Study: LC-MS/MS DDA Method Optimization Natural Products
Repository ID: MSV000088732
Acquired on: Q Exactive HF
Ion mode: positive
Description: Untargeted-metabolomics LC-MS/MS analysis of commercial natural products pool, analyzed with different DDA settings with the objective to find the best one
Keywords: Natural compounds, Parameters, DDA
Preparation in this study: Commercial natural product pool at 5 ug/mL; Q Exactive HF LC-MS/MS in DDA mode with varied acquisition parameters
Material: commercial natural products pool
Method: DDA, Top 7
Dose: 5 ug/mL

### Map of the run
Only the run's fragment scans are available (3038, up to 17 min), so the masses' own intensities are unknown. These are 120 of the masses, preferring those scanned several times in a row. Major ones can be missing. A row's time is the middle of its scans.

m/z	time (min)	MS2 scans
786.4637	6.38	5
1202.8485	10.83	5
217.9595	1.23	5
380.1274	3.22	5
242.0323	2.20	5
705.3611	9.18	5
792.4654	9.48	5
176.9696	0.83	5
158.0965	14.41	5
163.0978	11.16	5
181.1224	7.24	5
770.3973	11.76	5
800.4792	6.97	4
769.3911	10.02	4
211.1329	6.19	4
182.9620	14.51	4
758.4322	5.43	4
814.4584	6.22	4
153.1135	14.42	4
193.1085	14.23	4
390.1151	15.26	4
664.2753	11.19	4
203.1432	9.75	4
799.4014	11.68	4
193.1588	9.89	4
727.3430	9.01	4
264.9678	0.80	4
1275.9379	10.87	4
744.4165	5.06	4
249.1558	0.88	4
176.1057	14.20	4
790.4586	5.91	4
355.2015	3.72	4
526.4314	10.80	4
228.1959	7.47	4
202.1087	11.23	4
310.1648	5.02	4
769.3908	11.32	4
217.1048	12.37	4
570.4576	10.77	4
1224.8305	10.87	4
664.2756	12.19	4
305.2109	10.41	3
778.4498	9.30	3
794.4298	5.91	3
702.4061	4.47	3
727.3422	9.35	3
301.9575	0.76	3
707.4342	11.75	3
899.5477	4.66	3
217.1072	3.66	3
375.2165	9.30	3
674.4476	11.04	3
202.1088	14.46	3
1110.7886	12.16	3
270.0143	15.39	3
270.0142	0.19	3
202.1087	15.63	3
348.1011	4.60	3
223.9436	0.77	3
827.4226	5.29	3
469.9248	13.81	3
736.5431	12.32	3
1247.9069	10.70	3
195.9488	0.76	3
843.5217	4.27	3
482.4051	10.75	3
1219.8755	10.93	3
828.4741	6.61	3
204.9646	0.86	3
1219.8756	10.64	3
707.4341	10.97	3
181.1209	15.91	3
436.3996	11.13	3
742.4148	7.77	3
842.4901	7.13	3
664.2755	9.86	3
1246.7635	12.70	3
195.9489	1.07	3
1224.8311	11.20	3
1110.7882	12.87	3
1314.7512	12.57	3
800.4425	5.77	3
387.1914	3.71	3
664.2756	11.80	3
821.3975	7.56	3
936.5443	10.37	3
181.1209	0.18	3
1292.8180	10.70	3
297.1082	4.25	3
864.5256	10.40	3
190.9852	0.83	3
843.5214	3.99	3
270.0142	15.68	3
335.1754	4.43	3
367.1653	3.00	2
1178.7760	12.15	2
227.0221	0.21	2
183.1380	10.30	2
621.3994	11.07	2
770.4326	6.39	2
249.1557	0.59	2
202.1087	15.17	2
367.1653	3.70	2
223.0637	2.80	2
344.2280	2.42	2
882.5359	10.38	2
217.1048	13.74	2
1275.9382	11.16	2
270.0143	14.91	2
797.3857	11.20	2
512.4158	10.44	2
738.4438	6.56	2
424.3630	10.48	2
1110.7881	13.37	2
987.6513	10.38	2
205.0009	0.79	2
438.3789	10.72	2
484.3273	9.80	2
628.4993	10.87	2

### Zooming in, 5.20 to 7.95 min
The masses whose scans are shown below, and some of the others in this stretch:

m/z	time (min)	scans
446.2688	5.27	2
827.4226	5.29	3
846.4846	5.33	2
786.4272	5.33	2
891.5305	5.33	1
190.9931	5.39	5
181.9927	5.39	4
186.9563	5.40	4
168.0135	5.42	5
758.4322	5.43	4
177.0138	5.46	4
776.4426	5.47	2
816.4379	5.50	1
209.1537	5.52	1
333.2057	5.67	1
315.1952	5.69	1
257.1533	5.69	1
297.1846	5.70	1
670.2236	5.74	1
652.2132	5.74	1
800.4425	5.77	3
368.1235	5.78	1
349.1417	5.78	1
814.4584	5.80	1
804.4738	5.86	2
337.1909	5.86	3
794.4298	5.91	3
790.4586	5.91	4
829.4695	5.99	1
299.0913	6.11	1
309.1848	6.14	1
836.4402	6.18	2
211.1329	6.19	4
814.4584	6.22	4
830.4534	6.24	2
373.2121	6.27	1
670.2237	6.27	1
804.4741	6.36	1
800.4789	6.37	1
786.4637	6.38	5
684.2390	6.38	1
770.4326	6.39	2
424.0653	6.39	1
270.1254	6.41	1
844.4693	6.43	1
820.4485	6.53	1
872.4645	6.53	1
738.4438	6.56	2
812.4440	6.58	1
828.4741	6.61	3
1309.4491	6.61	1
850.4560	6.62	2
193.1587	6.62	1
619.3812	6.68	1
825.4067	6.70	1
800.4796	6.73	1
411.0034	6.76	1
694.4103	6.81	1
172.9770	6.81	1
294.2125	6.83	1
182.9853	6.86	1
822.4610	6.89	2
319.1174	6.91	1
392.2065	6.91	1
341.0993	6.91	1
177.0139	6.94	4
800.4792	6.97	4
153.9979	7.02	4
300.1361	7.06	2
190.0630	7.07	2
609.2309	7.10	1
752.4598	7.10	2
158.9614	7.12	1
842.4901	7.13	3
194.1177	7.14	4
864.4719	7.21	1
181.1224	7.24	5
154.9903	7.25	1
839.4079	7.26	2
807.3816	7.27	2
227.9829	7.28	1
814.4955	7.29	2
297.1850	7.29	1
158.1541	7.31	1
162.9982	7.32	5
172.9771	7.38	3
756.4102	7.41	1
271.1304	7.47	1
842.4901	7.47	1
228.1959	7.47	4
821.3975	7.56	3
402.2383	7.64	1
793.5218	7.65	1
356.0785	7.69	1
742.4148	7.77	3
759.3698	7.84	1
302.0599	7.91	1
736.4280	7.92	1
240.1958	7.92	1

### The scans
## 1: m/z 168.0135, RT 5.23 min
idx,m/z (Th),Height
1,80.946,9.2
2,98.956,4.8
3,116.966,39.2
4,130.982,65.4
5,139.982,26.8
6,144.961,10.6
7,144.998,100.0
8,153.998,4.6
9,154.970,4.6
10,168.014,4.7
Likely inorganic or metal-containing ion.

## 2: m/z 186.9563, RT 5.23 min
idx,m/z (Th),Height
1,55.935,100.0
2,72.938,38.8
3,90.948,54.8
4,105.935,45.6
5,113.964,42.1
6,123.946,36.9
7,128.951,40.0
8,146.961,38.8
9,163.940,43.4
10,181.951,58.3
Likely inorganic or metal-containing ion.

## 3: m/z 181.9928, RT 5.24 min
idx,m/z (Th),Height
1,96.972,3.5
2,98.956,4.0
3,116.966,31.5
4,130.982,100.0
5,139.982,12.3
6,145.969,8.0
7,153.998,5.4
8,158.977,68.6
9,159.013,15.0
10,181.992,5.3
Likely inorganic or metal-containing ion.

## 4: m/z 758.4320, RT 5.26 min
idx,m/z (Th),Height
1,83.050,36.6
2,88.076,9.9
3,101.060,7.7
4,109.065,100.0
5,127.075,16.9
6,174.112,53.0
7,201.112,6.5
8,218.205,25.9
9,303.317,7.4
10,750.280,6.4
Tentatively Leucomycin A7, CCC(=O)OC1C(C)OC(OC2C(C)OC(OC3C(CC=O)CC(C)C(O)C=CC=CCC(C)OC(=O)CC(O)C3OC)C(O)C2N(C)C)CC1(C)O (C38H63NO14, [M+H]+).
Peak formulas, by exact mass: 83.050 C5H7O+ | 88.076 C4H10NO+ | 101.060 C5H9O2+ | 109.065 C7H9O+ | 127.075 C7H11O2+ | 174.112 C8H16NO3+ | 201.112 C10H17O4+
Chance of each structure for C38H63NO14 [M+H]+: Leucomycin A7, CCC(=O)OC1C(C)OC(OC2C(C)OC(OC3C(CC=O)CC(C)C(O)C=CC=CCC(C)OC(=O)CC(O)C3OC)C(O)C2N(C)C)CC1(C)O: 0.65 | none of these: 0.35

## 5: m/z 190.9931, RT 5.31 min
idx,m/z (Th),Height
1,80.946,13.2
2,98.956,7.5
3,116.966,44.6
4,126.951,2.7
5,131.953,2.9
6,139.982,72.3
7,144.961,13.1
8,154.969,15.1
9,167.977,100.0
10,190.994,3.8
Likely inorganic or metal-containing ion.

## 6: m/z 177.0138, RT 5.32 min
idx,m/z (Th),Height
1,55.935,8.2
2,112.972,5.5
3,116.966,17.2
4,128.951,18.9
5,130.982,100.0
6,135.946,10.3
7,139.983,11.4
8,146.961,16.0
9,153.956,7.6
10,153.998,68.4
Likely inorganic or metal-containing ion.

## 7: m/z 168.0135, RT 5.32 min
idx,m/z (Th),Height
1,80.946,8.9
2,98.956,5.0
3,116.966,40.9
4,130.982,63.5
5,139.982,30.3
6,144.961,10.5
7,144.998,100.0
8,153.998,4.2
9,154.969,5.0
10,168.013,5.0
Likely inorganic or metal-containing ion.

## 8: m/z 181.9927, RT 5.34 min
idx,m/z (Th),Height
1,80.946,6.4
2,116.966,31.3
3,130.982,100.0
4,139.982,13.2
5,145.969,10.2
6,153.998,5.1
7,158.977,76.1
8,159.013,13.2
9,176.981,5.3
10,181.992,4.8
Likely inorganic or metal-containing ion.

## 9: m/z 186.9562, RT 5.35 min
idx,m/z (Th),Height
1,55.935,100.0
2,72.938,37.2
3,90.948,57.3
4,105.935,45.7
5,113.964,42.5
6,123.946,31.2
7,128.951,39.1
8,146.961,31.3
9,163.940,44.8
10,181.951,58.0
Likely inorganic or metal-containing ion.

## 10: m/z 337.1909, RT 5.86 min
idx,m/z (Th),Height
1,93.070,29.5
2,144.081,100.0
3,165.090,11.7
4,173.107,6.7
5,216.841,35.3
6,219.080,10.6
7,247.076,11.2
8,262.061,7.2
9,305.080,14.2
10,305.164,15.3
Composition C21H25N2O2+; not identified further. This scan alone may not settle the call.
Peak formulas, by exact mass: 93.070 C7H9+ | 144.081 C10H10N+ (C11H15NO2 lost) | 165.090 C10H13O2+ (C11H12N2 lost) | 173.107 C11H13N2+ (C10H12O2 lost) | 219.080 C16H11O+ (C5H14N2O lost)

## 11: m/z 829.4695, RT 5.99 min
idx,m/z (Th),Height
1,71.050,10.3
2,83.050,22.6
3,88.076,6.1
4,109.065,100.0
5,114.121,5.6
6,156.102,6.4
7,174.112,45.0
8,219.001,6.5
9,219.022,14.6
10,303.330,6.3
Composition C41H69N2O15+; not identified further.
Peak formulas, by exact mass: 71.050 C4H7O+ | 83.050 C5H7O+ | 88.076 C4H10NO+ | 109.065 C7H9O+ | 156.102 C8H14NO2+ | 174.112 C8H16NO3+

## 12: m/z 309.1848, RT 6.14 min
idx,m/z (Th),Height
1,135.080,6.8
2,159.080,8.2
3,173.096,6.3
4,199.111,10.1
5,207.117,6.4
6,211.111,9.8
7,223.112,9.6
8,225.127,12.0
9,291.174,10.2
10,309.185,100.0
Composition C21H25O2+; not identified further.
Peak formulas, by exact mass: 135.080 C9H11O+ (C12H14O lost) | 159.080 C11H11O+ (C10H14O lost) | 173.096 C12H13O+ (C9H12O lost) | 199.111 C14H15O+ (C7H10O lost) | 207.117 C16H15+ (C5H10O2 lost) | 211.111 C15H15O+ (C6H10O lost) | 223.112 C16H15O+ (C5H10O lost) | 225.127 C16H17O+ (C5H8O lost) | 291.174 C21H23O+ (H2O lost) | 309.185 C21H25O2+ precursor
Chance of each structure: Gestrinone, C#CC1(O)CCC2C3CCC4=CC(=O)CCC4=C3C=CC21CC as [M+H]+: 0.28 | C=C=CC1CC2(C)C(=O)CCC2C2CCC3=CC(=O)CCC3=C12 as [M+H]+: 0.13 | CC12CC=C3C4=C(CCC3C1CCC21OCCC1=O)CC(=O)CC4 as [M+H-H2O]+: 0.05 | none of these: 0.54

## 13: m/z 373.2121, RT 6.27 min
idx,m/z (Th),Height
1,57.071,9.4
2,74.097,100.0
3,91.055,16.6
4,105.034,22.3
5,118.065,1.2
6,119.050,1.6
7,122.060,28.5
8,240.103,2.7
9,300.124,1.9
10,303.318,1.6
Best ion formula, uncertain: C21H29N2O4+.
Peak formulas, by exact mass: 57.071 C4H9+ | 74.097 C4H12N+ | 91.055 C7H7+ | 105.034 C7H5O+ | 122.060 C7H8NO+

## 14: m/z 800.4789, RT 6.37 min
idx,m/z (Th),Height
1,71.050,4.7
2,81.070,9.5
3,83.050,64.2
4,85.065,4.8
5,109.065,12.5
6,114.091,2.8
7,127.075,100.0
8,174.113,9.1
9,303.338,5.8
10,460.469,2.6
Composition C41H70NO14+; not identified further.
Peak formulas, by exact mass: 71.050 C4H7O+ | 81.070 C6H9+ | 83.050 C5H7O+ | 85.065 C5H9O+ | 109.065 C7H9O+ | 127.075 C7H11O2+ | 174.113 C8H16NO3+

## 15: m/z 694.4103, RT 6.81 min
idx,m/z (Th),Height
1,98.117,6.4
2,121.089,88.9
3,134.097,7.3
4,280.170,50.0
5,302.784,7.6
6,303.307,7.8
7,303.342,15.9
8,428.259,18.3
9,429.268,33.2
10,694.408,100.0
Tentative formulas, best first: C44H56NO6+ 0.38.

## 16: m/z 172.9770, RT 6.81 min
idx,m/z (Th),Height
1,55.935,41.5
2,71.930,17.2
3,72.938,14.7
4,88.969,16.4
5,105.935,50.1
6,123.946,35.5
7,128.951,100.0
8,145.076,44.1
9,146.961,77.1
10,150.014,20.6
Likely inorganic or metal-containing ion.

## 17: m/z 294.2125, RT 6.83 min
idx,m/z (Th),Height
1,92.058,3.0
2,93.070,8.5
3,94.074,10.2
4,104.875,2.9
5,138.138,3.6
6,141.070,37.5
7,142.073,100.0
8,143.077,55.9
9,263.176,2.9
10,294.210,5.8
Best ion formula, uncertain: C21H26N+. What was isolated is the M+2 isotope of that ion.

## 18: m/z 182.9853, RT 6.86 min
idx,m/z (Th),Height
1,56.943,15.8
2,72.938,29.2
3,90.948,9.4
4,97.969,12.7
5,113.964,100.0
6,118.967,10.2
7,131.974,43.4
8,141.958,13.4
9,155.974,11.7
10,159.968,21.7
Likely inorganic or metal-containing ion.

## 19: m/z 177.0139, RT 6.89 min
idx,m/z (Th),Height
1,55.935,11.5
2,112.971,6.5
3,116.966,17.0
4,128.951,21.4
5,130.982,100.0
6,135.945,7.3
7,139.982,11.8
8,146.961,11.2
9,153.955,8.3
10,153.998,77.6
Likely inorganic or metal-containing ion.

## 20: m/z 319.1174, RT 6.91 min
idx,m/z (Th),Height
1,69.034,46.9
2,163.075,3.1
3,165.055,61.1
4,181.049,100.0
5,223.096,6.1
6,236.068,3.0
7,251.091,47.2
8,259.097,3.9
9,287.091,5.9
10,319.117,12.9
Neutral formula C17H18O6 ([M+H]+); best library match Dechlorogriseofulvin, SMILES O1c2cc(OC)cc(OC)c2C(=O)C12C(OC)=CC(=O)CC2C. Belongs to Organoheterocyclic compounds > Benzofurans.
Peak formulas, by exact mass: 69.034 C4H5O+ | 165.055 C9H9O3+ (C8H10O3 lost) | 181.049 C9H9O4+ (C8H10O2 lost) | 223.096 C12H15O4+ (C5H4O2 lost) | 251.091 C13H15O5+ (C4H4O lost) | 259.097 C15H15O4+ (C2H4O2 lost) | 287.091 C16H15O5+ (CH4O lost) | 319.117 C17H19O6+ precursor

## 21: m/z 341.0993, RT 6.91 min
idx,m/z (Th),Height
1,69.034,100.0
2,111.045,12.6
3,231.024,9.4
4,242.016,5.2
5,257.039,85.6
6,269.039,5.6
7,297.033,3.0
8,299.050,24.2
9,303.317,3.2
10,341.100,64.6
Appears at about the same time as scan 20, and the two masses fit one molecule, C17H18O6, as [M+H]+ there and [M+Na]+ here. Tentatively Dechlorogriseofulvin, COC1=CC(=O)CC(C)C12Oc1cc(OC)cc(OC)c1C2=O (C17H18O6, [M+Na]+). Another ion of the same compound would help confirm this.
Peak formulas, by exact mass: 69.034 C4H5O+ | 111.045 C6H7O2+ | 341.100 C17H18NaO6+ precursor

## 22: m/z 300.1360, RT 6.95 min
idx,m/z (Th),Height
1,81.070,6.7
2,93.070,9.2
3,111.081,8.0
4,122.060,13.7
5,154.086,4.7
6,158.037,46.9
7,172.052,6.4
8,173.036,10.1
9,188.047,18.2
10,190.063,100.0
Fragments with one fitting formula: 122.060 C7H8NO+, 111.081 C7H11O+, 93.070 C7H9+. Tentative formulas, best first: C14H23NO4P+ 0.47; C15H23ClNO3+ 0.11.

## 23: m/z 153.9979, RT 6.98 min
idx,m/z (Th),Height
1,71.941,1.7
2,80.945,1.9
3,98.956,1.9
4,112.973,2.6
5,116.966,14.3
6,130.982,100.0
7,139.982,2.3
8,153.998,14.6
Likely inorganic or metal-containing ion.

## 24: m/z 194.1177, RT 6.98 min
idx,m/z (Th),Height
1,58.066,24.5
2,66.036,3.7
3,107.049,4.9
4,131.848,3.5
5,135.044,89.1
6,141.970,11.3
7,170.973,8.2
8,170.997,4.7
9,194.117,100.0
Tentatively (4-carboxyphenyl)methyl-trimethylazanium, C[N+](C)(C)Cc1ccc(C(=O)O)cc1 (C11H16NO2, [M]+).
Peak formulas, by exact mass: 58.066 C3H8N+ (C8H8O2 lost) | 107.049 C7H7O+ (C4H9NO lost) | 135.044 C8H7O2+ (C3H9N lost) | 194.117 C11H16NO2+ precursor
Chance of each structure for C11H16NO2 [M]+: (4-carboxyphenyl)methyl-trimethylazanium, C[N+](C)(C)Cc1ccc(C(=O)O)cc1: 0.56 | (3-carboxyphenyl)methyl-trimethylazanium, C[N+](C)(C)Cc1cccc(C(=O)O)c1: 0.06 | none of these: 0.38

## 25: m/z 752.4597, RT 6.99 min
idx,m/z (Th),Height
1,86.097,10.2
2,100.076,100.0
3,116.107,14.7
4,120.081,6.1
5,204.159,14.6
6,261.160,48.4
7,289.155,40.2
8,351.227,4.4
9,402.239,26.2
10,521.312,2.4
Tentatively CC(C)CC(NC(=O)C(Cc1ccccc1)NC(=O)C(CC(C)(C)C)NC(=O)C(CCc1ccccc1)NC(=O)CN1CCOCC1)C(=O)C(C)(O)CO or a related isomer (C41H61N5O8, [M+H]+). Class: Carboxylic acids and derivatives.
Peak formulas, by exact mass: 86.097 C5H12N+ | 100.076 C5H10NO+ | 116.107 C6H14NO+ | 120.081 C8H10N+ | 204.159 C10H22NO3+ | 261.160 C15H21N2O2+ | 289.155 C16H21N2O3+ | 351.227 C19H31N2O4+ | 402.239 C22H32N3O4+

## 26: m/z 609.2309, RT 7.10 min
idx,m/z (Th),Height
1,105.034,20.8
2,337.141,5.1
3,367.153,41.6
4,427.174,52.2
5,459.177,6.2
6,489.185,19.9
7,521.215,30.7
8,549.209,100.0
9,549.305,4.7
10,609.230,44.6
Tentatively Baccatin III, CC(=O)OC1C(=O)C2(C)C(O)CC3OCC3(OC(C)=O)C2C(OC(=O)c2ccccc2)C2(O)CC(O)C(C)=C1C2(C)C (C31H38O11, [M+Na]+). Class: Prenol lipids.
Peak formulas, by exact mass: 105.034 C7H5O+ | 337.141 C19H22NaO4+ | 367.153 C20H24NaO5+ | 427.174 C22H28NaO7+ (C9H10O4 lost) | 459.177 C26H28NaO6+ (C5H10O5 lost) | 521.215 C28H34NaO8+ (C3H4O3 lost) | 549.209 C29H34NaO9+ (C2H4O2 lost) | 609.230 C31H38NaO11+ precursor
Chance of each structure for C31H38O11 [M+Na]+: Baccatin III, CC(=O)OC1C(=O)C2(C)C(O)CC3OCC3(OC(C)=O)C2C(OC(=O)c2ccccc2)C2(O)CC(O)C(C)=C1C2(C)C: 0.61 | CC(=O)OC1CC2(O)C(OC(=O)c3ccccc3)C3C4(OC(C)=O)COC4CC(O)C3(C)C(=O)C(O)C(=C1C)C2(C)C: 0.12 | CC(=O)OC12COC1CC(O)C1(C)C(=O)C(O)C3=C(C)C(O)CC(OC(C)=O)(C(OC(=O)c4ccccc4)C21)C3(C)C: 0.07 | none of these: 0.20

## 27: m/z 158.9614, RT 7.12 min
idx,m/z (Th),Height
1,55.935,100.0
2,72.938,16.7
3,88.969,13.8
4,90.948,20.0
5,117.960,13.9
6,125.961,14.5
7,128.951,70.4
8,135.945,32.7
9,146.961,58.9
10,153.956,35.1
Likely salt cluster ion.

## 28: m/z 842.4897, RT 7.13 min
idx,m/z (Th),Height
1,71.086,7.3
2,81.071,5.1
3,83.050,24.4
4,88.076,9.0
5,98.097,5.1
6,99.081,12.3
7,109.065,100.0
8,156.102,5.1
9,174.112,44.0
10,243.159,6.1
Tentatively CCCCCC(=O)OC1C(C)OC(OC2C(C)OC(OC3C(CC=O)CC(C)C(O)C=CC=CCC(C)OC(=O)CC(OC(C)=O)C3OC)C(O)C2N(C)C)CC1(C)O or a related isomer (C43H71NO15, [M+H]+). Class: Carboxylic acids and derivatives.
Peak formulas, by exact mass: 71.086 C5H11+ | 81.071 C6H9+ | 83.050 C5H7O+ | 88.076 C4H10NO+ | 98.097 C6H12N+ | 99.081 C6H11O+ | 109.065 C7H9O+ | 156.102 C8H14NO2+ | 174.112 C8H16NO3+ | 243.159 C13H23O4+
Chance of each structure for C43H71NO15 [M+H]+: CCCCCC(=O)OC1C(C)OC(OC2C(C)OC(OC3C(CC=O)CC(C)C(O)C=CC=CCC(C)OC(=O)CC(OC(C)=O)C3OC)C(O)C2N(C)C)CC1(C)O: 0.16 | COC1C(OC(C)=O)CC(=O)OC(C)CC=CC=CC(O)C(C)CC(CC=O)C1OC1OC(C)C(OC2CC(C)(O)C(OC(=O)CCC(C)C)C(C)O2)C(N(C)C)C1O: 0.10 | CCC(=O)OC1CC(=O)OC(C)CC=CC=CC(O)C(C)CC(CC=O)C(OC2OC(C)C(OC3CC(C)(O)C(OC(=O)CC(C)C)C(C)O3)C(N(C)C)C2O)C1OC: 0.03 | none of these: 0.71

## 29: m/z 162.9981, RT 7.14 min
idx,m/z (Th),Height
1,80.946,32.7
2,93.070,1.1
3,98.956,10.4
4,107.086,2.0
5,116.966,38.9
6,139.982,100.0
Likely inorganic or metal-containing ion.

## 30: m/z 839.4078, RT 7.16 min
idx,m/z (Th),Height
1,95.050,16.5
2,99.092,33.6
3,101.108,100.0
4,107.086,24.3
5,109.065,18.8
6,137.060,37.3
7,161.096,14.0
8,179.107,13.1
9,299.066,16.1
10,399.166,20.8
C43H59N4O13+; most likely C43H58N4O13 as [M+H]+. No structure assigned. Class: Naphthofurans.
Peak formulas, by exact mass: 95.050 C6H7O+ | 99.092 C5H11N2+ | 101.108 C5H13N2+ | 107.086 C8H11+ | 109.065 C7H9O+ | 137.060 C8H9O2+ | 161.096 C11H13O+ | 179.107 C11H15O2+ | 299.066 C15H11N2O5+
Chance of each structure for C43H58N4O13 [M+H]+: COC1C=COC2(C)Oc3c(C)c(O)c4c(O)c(c(C=NN5CCN(C)CC5)c(O)c4c3C2=O)NC(=O)C(C)=CC=CC(C)(O)C(O)C(C)C(O)C(C)C(OC(C)=O)C1C: 0.15 | COC1C=COC2(C)Oc3c(C)c(O)c4c(O)c(c(C=NN5CCN(C)CC5)c(O)c4c3C2=O)NC(=O)C(C)=CC=CC(CO)C(O)C(C)C(O)C(C)C(OC(C)=O)C1C: 0.08 | COC1C=COC2(C)Oc3c(C)c(O)c4c(O)c(c(C=NN5CCN(C)CC5)c(O)c4c3C2=O)NC(=O)C(C)=CC2OC2C(C)C(O)C(C)C(O)C(C)C(OC(C)=O)C1C: 0.05 | none of these: 0.72

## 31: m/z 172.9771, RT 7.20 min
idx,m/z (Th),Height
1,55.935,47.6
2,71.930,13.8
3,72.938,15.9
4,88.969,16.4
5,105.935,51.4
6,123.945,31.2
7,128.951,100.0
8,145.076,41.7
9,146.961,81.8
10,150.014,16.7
Likely inorganic or metal-containing ion.

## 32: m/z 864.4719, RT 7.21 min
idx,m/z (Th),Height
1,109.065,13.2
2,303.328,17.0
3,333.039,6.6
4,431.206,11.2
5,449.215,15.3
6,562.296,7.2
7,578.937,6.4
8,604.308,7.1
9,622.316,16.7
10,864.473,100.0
Elutes with scan 28, and together they fit one molecule, C43H71NO15, as [M+H]+ there and [M+Na]+ here. The ion is then C43H71NNaO15+.
Peak formulas, by exact mass: 109.065 C7H9O+ | 431.206 C22H32NaO7+ | 449.215 C22H34NaO8+ | 604.308 C30H47NNaO10+ | 864.473 C43H71NNaO15+ precursor

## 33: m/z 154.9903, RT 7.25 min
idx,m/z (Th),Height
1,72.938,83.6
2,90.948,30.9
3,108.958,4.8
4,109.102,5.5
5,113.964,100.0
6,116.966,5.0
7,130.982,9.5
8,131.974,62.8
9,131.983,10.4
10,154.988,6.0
Likely inorganic or metal-containing ion.

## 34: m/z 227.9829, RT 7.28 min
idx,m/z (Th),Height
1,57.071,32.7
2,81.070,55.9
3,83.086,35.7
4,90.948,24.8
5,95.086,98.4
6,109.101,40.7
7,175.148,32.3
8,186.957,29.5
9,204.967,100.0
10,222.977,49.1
Reads as iron adduct ion (FeC6H8N2O4+).

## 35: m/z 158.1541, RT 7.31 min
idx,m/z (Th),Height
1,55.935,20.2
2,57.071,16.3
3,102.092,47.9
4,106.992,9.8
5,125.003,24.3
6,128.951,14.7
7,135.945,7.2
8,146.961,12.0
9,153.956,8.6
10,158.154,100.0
C9H20NO+; most likely C9H19NO as [M+H]+. No structure assigned.

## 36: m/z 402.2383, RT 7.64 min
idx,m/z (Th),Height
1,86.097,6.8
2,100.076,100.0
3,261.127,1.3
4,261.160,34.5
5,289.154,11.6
Composition C22H32N3O4+; not identified further. Possibly formed in the source.
Peak formulas, by exact mass: 86.097 C5H12N+ | 100.076 C5H10NO+ | 261.160 C15H21N2O2+ (C7H11NO2 lost) | 289.154 C16H21N2O3+ (C6H11NO lost)

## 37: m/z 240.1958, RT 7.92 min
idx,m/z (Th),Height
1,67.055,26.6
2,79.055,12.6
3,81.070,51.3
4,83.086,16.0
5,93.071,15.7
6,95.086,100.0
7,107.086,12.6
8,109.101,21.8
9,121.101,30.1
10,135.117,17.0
Composition C14H26NO2+; not identified further.
Peak formulas, by exact mass: 67.055 C5H7+ (C9H19NO2 lost) | 79.055 C6H7+ (C8H19NO2 lost) | 81.070 C6H9+ (C8H17NO2 lost) | 83.086 C6H11+ (C8H15NO2 lost) | 93.071 C7H9+ (C7H17NO2 lost) | 95.086 C7H11+ (C7H15NO2 lost) | 107.086 C8H11+ (C6H15NO2 lost) | 109.101 C8H13+ (C6H13NO2 lost) | 121.101 C9H13+ (C5H13NO2 lost) | 135.117 C10H15+ (C4H11NO2 lost)

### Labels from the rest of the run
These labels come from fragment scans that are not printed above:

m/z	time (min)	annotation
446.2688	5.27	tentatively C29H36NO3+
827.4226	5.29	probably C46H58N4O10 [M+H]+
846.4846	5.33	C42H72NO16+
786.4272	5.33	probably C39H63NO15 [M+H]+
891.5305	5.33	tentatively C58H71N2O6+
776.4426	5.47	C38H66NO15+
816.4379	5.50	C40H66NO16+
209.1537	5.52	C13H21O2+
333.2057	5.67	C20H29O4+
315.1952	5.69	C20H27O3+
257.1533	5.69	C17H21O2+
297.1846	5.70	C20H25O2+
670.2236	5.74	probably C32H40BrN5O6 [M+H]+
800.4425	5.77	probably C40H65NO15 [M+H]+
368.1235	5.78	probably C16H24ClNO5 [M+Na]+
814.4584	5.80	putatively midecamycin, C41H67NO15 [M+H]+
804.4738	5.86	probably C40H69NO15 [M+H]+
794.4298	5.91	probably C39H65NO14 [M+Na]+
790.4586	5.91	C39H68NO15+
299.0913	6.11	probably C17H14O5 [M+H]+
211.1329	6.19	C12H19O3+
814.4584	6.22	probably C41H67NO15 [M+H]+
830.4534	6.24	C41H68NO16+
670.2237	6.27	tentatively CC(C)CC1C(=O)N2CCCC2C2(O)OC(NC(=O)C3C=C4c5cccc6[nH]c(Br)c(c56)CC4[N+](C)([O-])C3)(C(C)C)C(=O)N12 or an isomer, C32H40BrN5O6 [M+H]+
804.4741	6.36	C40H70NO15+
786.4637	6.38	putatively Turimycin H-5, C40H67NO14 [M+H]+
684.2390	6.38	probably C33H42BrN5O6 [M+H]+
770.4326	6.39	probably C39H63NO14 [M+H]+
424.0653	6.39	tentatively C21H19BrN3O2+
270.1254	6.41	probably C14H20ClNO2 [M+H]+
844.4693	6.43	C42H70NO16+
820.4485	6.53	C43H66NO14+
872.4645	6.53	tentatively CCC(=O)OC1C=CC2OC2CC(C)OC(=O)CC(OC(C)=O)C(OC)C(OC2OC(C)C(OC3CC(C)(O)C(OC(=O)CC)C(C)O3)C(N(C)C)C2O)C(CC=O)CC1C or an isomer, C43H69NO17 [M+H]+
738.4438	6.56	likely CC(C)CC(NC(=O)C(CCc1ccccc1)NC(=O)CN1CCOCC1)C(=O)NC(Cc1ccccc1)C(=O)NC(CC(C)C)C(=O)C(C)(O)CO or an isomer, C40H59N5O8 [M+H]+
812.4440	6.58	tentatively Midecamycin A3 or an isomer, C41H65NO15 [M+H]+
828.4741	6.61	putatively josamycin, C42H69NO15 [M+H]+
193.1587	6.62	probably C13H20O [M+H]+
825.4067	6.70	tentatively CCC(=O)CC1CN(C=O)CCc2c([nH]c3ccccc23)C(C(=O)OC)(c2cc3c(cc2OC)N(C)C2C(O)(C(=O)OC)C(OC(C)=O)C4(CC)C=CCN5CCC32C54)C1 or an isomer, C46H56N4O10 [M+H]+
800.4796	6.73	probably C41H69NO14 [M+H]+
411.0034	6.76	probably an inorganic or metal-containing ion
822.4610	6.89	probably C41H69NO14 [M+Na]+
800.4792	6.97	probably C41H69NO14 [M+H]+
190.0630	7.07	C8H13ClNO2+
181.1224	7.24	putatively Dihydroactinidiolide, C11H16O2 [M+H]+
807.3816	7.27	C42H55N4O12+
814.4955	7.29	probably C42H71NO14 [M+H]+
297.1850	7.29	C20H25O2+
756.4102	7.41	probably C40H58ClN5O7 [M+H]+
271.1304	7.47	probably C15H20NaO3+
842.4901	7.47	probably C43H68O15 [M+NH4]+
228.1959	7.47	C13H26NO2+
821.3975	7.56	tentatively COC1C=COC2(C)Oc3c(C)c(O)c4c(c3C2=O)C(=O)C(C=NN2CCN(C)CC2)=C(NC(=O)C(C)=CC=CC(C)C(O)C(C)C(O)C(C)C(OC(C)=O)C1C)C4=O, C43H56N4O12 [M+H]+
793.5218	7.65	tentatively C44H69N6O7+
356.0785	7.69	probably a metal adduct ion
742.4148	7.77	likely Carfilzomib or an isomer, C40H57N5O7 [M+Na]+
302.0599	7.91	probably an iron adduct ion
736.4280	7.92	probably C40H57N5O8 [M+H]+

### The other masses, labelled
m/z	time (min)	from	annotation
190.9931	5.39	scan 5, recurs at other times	probably an inorganic or metal-containing ion (perhaps background, or a peak's tail)
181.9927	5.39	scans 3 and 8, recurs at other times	probably an inorganic or metal-containing ion (perhaps background, or a peak's tail)
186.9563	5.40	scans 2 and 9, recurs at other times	probably an inorganic or metal-containing ion (perhaps background, or a peak's tail)
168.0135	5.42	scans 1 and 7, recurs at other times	probably an inorganic or metal-containing ion (perhaps background, or a peak's tail)
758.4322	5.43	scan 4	tentatively Leucomycin A7, C38H63NO14 [M+H]+
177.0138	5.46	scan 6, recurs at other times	probably an inorganic or metal-containing ion (perhaps background, or a peak's tail)
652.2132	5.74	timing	probably [M+H-H2O]+ of the molecule that gives 670.2236 (C32H40BrN5O6)
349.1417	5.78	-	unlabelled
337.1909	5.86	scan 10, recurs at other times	probably C21H25N2O2+ (perhaps background, or a peak's tail)
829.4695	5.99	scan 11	C41H69N2O15+
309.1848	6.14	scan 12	C21H25O2+
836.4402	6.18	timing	probably [M+Na]+ of the molecule that gives 814.4584 (C41H67NO15)
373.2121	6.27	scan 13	tentatively C21H29N2O4+
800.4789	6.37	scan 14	C41H70NO14+
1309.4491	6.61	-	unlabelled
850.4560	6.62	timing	probably [M+Na]+ of the molecule that gives 828.4741 (putatively josamycin)
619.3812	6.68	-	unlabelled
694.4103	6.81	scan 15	unlabelled
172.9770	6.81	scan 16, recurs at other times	probably an inorganic or metal-containing ion (perhaps background, or a peak's tail)
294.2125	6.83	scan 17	perhaps an isotope peak of C21H26N+
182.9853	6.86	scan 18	probably an inorganic or metal-containing ion
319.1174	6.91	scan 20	putatively Dechlorogriseofulvin, C17H18O6 [M+H]+
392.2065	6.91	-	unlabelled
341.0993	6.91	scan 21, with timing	probably [M+Na]+ of the molecule that gives 319.1174 (putatively Dechlorogriseofulvin)
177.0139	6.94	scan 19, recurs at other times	probably an inorganic or metal-containing ion (perhaps background, or a peak's tail)
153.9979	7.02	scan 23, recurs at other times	probably an inorganic or metal-containing ion (perhaps background, or a peak's tail)
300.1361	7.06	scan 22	unlabelled
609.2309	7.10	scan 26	tentatively Baccatin III, C31H38O11 [M+Na]+
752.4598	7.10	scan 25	tentatively CC(C)CC(NC(=O)C(Cc1ccccc1)NC(=O)C(CC(C)(C)C)NC(=O)C(CCc1ccccc1)NC(=O)CN1CCOCC1)C(=O)C(C)(O)CO or an isomer, C41H61N5O8 [M+H]+
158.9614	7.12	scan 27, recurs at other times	probably a salt cluster ion (perhaps background, or a peak's tail)
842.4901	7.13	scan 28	tentatively CCCCCC(=O)OC1C(C)OC(OC2C(C)OC(OC3C(CC=O)CC(C)C(O)C=CC=CCC(C)OC(=O)CC(OC(C)=O)C3OC)C(O)C2N(C)C)CC1(C)O or an isomer, C43H71NO15 [M+H]+
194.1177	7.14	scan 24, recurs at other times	tentatively (4-carboxyphenyl)methyl-trimethylazanium, C11H16NO2 [M]+, usually a lab contaminant (perhaps background, or a peak's tail)
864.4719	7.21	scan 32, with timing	probably [M+Na]+ of the molecule that gives 842.4901 (C43H71NO15)
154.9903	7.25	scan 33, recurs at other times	probably an inorganic or metal-containing ion (perhaps background, or a peak's tail)
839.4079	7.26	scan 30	probably C43H58N4O13 [M+H]+
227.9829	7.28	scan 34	probably an iron adduct ion
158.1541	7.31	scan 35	probably C9H19NO [M+H]+
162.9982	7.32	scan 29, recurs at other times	probably an inorganic or metal-containing ion (perhaps background, or a peak's tail)
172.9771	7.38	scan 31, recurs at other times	probably an inorganic or metal-containing ion (perhaps background, or a peak's tail)
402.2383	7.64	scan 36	probably C22H32N3O4+
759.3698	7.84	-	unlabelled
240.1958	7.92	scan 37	C14H26NO2+

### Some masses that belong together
- At 5.74 min, 2 masses probably come from one molecule, C32H40BrN5O6: 670.2236 [M+H]+ and 652.2132 [M+H-H2O]+.
- At 6.22 min, 2 masses probably come from one molecule, C41H67NO15: 814.4584 [M+H]+ and 836.4402 [M+Na]+.
- At 6.61 min, 2 masses probably come from one molecule, putatively josamycin (C42H69NO15): 828.4741 [M+H]+ and 850.4560 [M+Na]+.
- At 6.91 min, 2 masses probably come from one molecule, putatively Dechlorogriseofulvin (C17H18O6): 319.1174 [M+H]+ and 341.0993 [M+Na]+.
- At 7.13 min, 2 masses probably come from one molecule, tentatively CCCCCC(=O)OC1C(C)OC(OC2C(C)OC(OC3C(CC=O)CC(C)C(O)C=CC=CCC(C)OC(=O)CC(OC(C)=O)C3OC)C(O)C2N(C)C)CC1(C)O or an isomer (C43H71NO15): 842.4901 [M+H]+ and 864.4719 [M+Na]+.